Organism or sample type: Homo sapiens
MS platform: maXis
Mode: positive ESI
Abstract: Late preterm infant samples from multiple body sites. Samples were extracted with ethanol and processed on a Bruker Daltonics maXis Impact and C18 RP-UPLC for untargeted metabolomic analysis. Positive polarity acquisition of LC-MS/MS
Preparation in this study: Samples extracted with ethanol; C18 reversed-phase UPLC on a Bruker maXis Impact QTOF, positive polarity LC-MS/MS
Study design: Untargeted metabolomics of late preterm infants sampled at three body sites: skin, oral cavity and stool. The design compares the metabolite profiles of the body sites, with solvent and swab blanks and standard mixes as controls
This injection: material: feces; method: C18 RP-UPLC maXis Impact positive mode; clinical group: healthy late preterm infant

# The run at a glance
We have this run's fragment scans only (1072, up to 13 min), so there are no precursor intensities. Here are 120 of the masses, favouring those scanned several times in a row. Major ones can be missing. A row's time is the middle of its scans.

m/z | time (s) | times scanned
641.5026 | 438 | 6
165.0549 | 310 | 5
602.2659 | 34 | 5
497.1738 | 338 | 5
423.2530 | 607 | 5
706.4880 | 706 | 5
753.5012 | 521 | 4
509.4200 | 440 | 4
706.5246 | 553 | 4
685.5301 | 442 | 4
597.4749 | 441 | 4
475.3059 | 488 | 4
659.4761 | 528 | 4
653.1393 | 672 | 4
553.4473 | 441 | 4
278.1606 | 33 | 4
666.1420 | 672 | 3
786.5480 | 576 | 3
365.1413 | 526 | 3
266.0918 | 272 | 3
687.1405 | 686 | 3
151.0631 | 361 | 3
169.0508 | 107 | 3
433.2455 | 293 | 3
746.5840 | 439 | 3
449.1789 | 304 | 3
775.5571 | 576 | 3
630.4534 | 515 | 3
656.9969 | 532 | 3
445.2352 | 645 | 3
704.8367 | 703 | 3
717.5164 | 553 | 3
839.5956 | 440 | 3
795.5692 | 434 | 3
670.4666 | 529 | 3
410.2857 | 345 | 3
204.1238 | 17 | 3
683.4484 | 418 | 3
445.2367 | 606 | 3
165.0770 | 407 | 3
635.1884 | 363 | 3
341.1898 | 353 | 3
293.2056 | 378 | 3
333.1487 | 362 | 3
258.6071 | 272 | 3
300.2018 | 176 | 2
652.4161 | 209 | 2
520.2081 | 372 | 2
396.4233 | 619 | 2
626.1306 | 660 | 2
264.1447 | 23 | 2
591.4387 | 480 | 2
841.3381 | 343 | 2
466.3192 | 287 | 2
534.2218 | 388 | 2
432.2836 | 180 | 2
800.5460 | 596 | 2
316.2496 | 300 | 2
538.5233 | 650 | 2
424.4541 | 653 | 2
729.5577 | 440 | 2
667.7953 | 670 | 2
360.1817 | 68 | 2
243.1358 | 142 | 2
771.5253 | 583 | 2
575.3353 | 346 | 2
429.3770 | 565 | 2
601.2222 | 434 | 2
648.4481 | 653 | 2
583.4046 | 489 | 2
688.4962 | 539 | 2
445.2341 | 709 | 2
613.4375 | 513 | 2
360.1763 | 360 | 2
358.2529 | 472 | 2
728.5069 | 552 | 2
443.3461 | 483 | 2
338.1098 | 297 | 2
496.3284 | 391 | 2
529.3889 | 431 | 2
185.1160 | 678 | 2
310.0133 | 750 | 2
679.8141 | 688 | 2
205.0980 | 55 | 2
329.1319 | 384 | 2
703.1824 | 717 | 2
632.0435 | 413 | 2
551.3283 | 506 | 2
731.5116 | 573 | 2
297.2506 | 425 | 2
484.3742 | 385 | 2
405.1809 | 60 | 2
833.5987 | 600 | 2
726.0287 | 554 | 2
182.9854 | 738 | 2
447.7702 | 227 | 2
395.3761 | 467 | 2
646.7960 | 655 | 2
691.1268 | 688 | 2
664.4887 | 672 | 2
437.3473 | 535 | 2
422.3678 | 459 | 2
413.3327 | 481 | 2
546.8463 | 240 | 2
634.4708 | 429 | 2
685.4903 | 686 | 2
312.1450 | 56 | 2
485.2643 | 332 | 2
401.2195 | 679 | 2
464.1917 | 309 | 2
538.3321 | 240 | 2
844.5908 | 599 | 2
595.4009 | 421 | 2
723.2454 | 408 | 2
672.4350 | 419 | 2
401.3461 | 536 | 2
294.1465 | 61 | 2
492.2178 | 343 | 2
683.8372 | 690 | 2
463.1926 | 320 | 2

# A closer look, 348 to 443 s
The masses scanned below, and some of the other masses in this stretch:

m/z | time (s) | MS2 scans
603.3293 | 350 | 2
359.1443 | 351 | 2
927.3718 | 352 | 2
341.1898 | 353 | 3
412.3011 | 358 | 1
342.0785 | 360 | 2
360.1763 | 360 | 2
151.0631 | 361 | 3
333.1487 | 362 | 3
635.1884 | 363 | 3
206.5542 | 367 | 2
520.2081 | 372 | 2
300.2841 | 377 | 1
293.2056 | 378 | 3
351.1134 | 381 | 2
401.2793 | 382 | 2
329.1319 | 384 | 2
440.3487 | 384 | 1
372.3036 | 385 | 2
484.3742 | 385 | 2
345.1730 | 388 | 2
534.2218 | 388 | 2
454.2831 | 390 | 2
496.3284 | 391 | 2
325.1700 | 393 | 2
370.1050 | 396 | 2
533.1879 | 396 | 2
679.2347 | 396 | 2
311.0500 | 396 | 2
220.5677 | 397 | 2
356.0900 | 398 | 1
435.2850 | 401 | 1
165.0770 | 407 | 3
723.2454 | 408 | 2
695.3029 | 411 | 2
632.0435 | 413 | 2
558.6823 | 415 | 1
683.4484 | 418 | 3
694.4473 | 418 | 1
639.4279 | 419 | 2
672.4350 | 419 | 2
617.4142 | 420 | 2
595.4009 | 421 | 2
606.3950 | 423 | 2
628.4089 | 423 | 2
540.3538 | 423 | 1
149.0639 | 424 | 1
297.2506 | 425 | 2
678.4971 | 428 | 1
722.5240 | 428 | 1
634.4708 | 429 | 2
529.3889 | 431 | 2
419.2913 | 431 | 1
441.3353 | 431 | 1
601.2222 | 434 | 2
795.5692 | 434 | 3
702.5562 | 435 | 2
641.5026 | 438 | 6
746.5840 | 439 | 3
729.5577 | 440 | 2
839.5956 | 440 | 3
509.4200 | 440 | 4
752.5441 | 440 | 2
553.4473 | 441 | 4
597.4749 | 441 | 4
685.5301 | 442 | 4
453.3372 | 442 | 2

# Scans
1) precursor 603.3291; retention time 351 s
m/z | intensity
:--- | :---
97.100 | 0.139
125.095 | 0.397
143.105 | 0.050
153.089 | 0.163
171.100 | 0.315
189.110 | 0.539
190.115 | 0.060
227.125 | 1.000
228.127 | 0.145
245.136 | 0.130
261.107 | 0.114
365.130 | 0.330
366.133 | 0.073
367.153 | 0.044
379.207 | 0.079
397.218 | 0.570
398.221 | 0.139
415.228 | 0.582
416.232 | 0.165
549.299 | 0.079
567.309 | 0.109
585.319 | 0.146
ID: Ion formula probably C30H49O12+. The selected precursor is its M+2 isotope peak.

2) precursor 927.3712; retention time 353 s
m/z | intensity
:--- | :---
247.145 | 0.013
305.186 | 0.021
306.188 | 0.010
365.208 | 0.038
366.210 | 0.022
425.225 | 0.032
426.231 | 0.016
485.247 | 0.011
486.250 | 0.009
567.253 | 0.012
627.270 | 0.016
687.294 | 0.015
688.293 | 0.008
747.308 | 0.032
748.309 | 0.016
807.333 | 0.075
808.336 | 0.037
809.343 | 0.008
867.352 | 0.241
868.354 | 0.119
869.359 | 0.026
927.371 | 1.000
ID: Mass differences fit C2H4O2 to 867.352, C6H12O6 to 747.308.

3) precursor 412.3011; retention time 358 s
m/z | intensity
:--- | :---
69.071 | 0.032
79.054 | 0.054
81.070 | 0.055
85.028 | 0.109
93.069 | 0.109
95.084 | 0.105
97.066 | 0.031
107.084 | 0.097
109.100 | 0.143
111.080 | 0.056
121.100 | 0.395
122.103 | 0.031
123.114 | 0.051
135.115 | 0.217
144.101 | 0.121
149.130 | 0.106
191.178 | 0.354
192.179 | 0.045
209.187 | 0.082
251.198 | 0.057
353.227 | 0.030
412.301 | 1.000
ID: Fragments with one fitting formula: 69.071 C5H9+.

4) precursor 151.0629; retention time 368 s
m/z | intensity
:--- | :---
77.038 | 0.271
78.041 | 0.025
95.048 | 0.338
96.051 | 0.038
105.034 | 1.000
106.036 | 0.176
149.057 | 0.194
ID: C6H7N4O+; most likely C6H6N4O as [M+H]+. No structure assigned.

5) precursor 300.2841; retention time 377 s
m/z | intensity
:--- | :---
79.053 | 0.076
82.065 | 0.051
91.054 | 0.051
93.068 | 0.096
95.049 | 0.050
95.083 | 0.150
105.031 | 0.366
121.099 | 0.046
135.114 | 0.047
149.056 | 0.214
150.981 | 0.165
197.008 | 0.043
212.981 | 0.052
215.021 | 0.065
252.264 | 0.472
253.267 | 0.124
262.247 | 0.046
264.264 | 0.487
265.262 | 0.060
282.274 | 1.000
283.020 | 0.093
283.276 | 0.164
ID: Mass differences fit H2O to 282.274, 2 H2O to 264.264.

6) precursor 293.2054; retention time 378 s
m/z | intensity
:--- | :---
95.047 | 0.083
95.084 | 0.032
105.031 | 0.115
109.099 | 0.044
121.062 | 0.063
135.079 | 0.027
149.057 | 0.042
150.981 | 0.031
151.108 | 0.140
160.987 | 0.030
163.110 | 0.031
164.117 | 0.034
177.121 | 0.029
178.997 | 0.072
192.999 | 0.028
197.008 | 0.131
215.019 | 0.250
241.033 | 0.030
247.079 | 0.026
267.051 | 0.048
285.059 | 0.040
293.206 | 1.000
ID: No confident match or formula.

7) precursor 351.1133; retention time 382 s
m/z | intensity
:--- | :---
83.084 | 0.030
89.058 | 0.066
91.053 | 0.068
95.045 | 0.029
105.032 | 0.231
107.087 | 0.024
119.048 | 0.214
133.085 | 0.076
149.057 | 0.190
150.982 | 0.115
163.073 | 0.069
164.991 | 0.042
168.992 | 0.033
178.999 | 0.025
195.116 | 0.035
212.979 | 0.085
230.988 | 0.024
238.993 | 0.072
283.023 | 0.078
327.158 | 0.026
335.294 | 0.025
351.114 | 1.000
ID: Fragments with one fitting formula: 107.087 C8H11+.

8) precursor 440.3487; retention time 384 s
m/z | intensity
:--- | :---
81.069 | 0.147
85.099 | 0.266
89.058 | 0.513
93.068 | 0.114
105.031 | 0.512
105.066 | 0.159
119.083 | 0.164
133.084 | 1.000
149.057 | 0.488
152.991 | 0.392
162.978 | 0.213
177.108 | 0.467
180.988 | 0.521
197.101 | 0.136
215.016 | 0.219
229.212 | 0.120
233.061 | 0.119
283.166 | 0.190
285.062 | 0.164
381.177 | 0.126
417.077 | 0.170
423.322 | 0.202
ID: Mass differences fit NH3 to 423.322. Fragments with one fitting formula: 105.066 C3H9N2O2+.

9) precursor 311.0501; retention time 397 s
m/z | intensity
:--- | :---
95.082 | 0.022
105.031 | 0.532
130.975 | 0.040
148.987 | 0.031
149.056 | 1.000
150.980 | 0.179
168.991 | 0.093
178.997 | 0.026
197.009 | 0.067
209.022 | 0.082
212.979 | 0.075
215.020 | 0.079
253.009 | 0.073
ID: Ranked ion formulas (unconfirmed): C10H12N2NaO8+, score 0.38.

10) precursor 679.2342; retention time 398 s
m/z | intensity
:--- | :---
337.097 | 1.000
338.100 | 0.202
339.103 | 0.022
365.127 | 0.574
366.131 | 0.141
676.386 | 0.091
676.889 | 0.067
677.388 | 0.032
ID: Ranked ion formulas (unconfirmed): C43H35O8+, score 0.13.

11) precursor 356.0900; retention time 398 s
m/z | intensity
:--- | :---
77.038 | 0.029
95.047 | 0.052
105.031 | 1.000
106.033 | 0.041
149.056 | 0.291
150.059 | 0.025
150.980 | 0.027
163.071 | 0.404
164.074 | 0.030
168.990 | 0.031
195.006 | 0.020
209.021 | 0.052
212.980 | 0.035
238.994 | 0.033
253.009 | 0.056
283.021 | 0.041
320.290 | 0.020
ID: Level 4: C15H15F2N3O3S | [M+H]+.
Peak formulas, by exact mass: 105.031 C2H5N2O3+; 149.056 C5H10FN2S+; 163.071 C6H12FN2S+ loss of C9H4FNO3; 253.009 C10H6FN2O3S+ loss of C5H10FN

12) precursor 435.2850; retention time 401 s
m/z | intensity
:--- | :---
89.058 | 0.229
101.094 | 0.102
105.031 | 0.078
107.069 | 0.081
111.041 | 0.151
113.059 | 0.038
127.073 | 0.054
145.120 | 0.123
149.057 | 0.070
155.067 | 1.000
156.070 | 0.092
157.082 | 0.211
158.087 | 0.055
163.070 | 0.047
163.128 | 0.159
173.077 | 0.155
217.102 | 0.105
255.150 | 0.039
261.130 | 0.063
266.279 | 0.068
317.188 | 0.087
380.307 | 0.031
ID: Ion formula probably C22H40N2NaO5+. Another ion of the same compound would help confirm this.
Peak formulas, by exact mass: 127.073 C5H12NaO2+; 155.067 C3H11N2O5+

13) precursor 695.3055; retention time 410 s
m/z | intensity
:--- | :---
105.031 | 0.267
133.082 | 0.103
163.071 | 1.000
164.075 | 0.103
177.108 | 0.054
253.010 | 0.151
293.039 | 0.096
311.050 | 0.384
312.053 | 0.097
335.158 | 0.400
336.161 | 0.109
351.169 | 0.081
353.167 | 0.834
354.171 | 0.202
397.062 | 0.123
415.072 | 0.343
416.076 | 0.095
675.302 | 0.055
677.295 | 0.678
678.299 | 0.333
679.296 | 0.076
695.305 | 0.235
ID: Formula C35H40F2N6O7 ([M+H]+), rings plus double bonds: 18. No structure assigned.
Peak formulas, by exact mass: 105.031 C2H5N2O3+; 133.082 C7H11F2+; 177.108 C12H14F+; 675.302 C35H40FN6O7+ loss of HF; 677.295 C35H39F2N6O6+ loss of H2O; 695.305 precursor

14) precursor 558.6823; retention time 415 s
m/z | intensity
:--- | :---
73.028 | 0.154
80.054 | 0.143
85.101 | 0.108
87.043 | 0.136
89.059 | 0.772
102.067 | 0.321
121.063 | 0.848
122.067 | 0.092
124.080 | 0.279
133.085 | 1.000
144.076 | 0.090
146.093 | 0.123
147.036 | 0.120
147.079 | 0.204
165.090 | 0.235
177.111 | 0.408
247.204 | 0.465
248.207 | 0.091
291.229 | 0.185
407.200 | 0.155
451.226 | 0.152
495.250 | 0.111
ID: Fragments with one fitting formula: 89.059 C4H9O2+, 85.101 C6H13+, 73.028 C3H5O2+. Possible markers: 89.059 (polyethylene glycol unit).

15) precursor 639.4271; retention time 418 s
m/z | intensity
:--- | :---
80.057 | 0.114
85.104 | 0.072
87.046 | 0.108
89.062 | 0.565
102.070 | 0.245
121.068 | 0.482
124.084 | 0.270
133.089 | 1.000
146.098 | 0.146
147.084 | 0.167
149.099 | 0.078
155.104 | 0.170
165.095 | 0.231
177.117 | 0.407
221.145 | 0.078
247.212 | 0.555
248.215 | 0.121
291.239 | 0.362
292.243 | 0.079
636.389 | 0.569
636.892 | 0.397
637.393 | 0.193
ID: Fragments with one fitting formula: 146.098 C10H12N+, 89.062 C4H9O2+, 87.046 C4H7O2+. Possible markers: 89.062 (polyethylene glycol unit).

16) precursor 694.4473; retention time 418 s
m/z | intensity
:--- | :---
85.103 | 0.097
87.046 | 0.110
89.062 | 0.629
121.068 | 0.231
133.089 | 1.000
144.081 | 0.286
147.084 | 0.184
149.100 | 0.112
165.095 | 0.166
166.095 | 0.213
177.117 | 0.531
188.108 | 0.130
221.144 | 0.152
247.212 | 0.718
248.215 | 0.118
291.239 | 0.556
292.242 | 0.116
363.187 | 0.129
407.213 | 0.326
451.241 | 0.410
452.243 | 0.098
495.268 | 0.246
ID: Fragments with one fitting formula: 89.062 C4H9O2+, 87.046 C4H7O2+, 85.103 C6H13+. Possible markers: 89.062 (polyethylene glycol unit).

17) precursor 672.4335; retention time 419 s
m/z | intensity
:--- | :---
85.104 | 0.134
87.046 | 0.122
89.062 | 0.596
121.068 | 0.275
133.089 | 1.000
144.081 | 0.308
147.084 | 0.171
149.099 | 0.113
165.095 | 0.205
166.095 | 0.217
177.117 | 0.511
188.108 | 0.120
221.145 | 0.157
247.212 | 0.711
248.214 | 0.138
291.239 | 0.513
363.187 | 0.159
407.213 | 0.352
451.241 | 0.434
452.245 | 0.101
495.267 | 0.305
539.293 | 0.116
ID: Fragments with one fitting formula: 87.046 C4H7O2+.

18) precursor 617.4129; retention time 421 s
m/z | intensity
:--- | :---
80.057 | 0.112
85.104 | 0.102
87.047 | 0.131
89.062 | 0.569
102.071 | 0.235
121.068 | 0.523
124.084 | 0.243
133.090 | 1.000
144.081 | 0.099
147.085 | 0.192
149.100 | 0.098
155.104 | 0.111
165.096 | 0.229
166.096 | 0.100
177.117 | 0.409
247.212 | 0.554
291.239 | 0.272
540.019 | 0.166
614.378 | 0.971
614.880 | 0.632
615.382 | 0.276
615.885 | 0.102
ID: Unknown.

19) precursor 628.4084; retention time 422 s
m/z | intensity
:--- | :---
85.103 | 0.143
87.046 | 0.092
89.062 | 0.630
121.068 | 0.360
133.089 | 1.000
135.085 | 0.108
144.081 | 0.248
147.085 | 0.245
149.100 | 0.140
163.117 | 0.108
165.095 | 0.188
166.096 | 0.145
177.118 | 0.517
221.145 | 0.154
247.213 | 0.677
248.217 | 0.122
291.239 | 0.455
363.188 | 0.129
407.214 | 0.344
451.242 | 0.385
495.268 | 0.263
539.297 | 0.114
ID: Fragments with one fitting formula: 87.046 C4H7O2+, 85.103 C6H13+.

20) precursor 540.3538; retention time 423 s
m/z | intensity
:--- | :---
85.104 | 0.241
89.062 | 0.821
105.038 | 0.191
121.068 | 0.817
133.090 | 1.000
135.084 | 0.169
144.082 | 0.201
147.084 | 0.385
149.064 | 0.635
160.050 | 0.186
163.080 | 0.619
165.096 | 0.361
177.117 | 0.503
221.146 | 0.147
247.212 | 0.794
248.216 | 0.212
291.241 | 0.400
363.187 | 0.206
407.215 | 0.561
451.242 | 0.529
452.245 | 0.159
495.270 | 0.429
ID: Fragments with one fitting formula: 89.062 C4H9O2+. Possible markers: 89.062 (polyethylene glycol unit).

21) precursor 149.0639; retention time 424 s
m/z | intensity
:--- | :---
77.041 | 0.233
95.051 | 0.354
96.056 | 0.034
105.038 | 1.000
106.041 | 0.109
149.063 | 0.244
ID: Ranked ion formulas (unconfirmed): C6H13O2S+, score 0.59. If C6H13O2S+: fragments: 105.038 C4H9OS+, 95.051 C6H7O+, 77.041 C6H5+.

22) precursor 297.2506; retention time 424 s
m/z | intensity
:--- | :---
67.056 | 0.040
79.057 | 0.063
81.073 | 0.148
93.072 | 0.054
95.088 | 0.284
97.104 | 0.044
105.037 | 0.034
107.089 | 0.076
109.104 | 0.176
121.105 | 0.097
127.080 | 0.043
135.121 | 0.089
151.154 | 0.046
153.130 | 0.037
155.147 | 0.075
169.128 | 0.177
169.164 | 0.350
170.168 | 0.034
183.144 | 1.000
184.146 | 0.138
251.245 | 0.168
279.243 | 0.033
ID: Mass differences fit CH2O2 to 251.245. Fragments with one fitting formula: 93.072 C7H9+.

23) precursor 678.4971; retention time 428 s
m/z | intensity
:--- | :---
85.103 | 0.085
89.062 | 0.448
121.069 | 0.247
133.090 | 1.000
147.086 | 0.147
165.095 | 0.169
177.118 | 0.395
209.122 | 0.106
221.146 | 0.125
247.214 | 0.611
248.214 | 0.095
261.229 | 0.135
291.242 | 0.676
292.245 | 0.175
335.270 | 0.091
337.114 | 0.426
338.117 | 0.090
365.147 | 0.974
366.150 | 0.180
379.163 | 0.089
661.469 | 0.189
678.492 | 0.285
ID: Mass differences fit NH3 to 661.469. Fragments with one fitting formula: 85.103 C6H13+.

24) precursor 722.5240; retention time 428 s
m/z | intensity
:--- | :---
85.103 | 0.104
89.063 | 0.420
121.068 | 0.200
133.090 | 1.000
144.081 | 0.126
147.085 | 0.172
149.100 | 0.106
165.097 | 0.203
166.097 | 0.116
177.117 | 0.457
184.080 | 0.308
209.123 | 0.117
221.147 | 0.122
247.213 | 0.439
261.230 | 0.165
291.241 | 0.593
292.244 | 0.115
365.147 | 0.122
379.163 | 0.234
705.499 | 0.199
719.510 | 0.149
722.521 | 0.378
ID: Mass differences fit NH3 to 705.499. Fragments with one fitting formula: 85.103 C6H13+.

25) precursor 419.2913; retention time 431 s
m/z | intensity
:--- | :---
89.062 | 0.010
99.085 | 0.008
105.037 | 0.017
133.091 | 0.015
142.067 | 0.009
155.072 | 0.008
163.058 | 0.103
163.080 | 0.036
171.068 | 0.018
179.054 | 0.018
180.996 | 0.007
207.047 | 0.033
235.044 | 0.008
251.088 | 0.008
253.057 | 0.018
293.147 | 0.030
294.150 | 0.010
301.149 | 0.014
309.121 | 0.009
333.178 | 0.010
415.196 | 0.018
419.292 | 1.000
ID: Fragments with one fitting formula: 142.067 C10H8N+, 89.062 C4H9O2+.

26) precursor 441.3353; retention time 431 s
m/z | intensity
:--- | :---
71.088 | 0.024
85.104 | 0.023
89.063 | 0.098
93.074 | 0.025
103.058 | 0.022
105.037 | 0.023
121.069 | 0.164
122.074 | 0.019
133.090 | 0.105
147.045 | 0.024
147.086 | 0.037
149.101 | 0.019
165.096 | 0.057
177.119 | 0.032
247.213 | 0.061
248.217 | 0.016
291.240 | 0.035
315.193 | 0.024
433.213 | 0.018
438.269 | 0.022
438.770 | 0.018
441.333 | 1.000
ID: Ion formula probably C24H45N2O5+. This scan alone may not settle the call.

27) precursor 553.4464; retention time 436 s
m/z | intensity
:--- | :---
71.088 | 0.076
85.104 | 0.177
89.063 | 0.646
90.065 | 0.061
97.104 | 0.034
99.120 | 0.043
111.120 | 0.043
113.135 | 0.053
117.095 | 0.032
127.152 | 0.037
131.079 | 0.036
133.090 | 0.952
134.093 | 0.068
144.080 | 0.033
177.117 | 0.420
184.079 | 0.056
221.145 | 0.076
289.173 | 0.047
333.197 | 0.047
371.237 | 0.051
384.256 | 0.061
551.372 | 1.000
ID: Ion formula probably C28H61N2O8+. Another ion of the same compound would help confirm this. Much of the strong signal is not assigned to this ion.

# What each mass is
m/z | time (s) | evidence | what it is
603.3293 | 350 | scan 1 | perhaps an isotope peak of C30H49O12+
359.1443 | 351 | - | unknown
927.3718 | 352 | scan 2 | unknown
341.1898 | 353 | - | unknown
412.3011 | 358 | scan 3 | unknown
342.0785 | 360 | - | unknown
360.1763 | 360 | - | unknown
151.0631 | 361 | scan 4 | probably C6H6N4O [M+H]+
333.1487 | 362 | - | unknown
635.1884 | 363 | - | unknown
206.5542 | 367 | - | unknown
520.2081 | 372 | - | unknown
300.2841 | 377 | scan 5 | unknown
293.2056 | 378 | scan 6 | unknown
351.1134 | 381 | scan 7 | unknown
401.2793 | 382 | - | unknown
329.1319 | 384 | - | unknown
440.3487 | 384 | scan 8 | unknown
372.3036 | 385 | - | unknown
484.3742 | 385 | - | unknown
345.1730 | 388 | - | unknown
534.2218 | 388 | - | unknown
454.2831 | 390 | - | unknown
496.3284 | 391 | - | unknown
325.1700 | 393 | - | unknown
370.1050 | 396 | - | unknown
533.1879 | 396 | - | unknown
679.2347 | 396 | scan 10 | unknown
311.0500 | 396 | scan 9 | unknown
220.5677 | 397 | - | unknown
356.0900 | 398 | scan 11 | probably C15H15F2N3O3S [M+H]+
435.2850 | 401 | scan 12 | tentatively C22H40N2NaO5+
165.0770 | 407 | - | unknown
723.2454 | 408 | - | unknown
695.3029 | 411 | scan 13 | probably C35H40F2N6O7 [M+H]+
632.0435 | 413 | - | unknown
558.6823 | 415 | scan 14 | unknown
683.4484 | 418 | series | probably an ethoxylated polymer, in a series 44.026 Da apart in neutral mass
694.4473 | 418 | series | probably an ethoxylated polymer, in a series 44.026 Da apart in neutral mass
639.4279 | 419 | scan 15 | unknown
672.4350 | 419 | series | probably an ethoxylated polymer, in a series 44.026 Da apart in neutral mass
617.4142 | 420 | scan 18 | unknown
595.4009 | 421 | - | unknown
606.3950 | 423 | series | probably an ethoxylated polymer, in a series 44.026 Da apart in neutral mass
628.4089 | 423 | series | probably an ethoxylated polymer, in a series 44.026 Da apart in neutral mass
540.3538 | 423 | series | probably an ethoxylated polymer, in a series 44.026 Da apart in neutral mass
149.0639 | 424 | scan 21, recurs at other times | unknown (perhaps background, or a peak's tail)
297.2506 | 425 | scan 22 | unknown
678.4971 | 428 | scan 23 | unknown
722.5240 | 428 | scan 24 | unknown
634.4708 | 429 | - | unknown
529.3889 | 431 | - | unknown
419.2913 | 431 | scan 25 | unknown
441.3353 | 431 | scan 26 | tentatively C24H45N2O5+
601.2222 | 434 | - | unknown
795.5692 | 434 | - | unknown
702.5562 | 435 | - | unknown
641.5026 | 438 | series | probably an ethoxylated polymer, in a series 44.026 Da apart in neutral mass
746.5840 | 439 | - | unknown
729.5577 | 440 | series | probably an ethoxylated polymer, in a series 44.026 Da apart in neutral mass
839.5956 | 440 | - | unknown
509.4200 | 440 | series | probably an ethoxylated polymer, in a series 44.026 Da apart in neutral mass
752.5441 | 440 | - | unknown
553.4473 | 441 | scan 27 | tentatively C28H61N2O8+ (the spectrum may be mixed)
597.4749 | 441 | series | probably an ethoxylated polymer, in a series 44.026 Da apart in neutral mass
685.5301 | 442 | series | probably an ethoxylated polymer, in a series 44.026 Da apart in neutral mass
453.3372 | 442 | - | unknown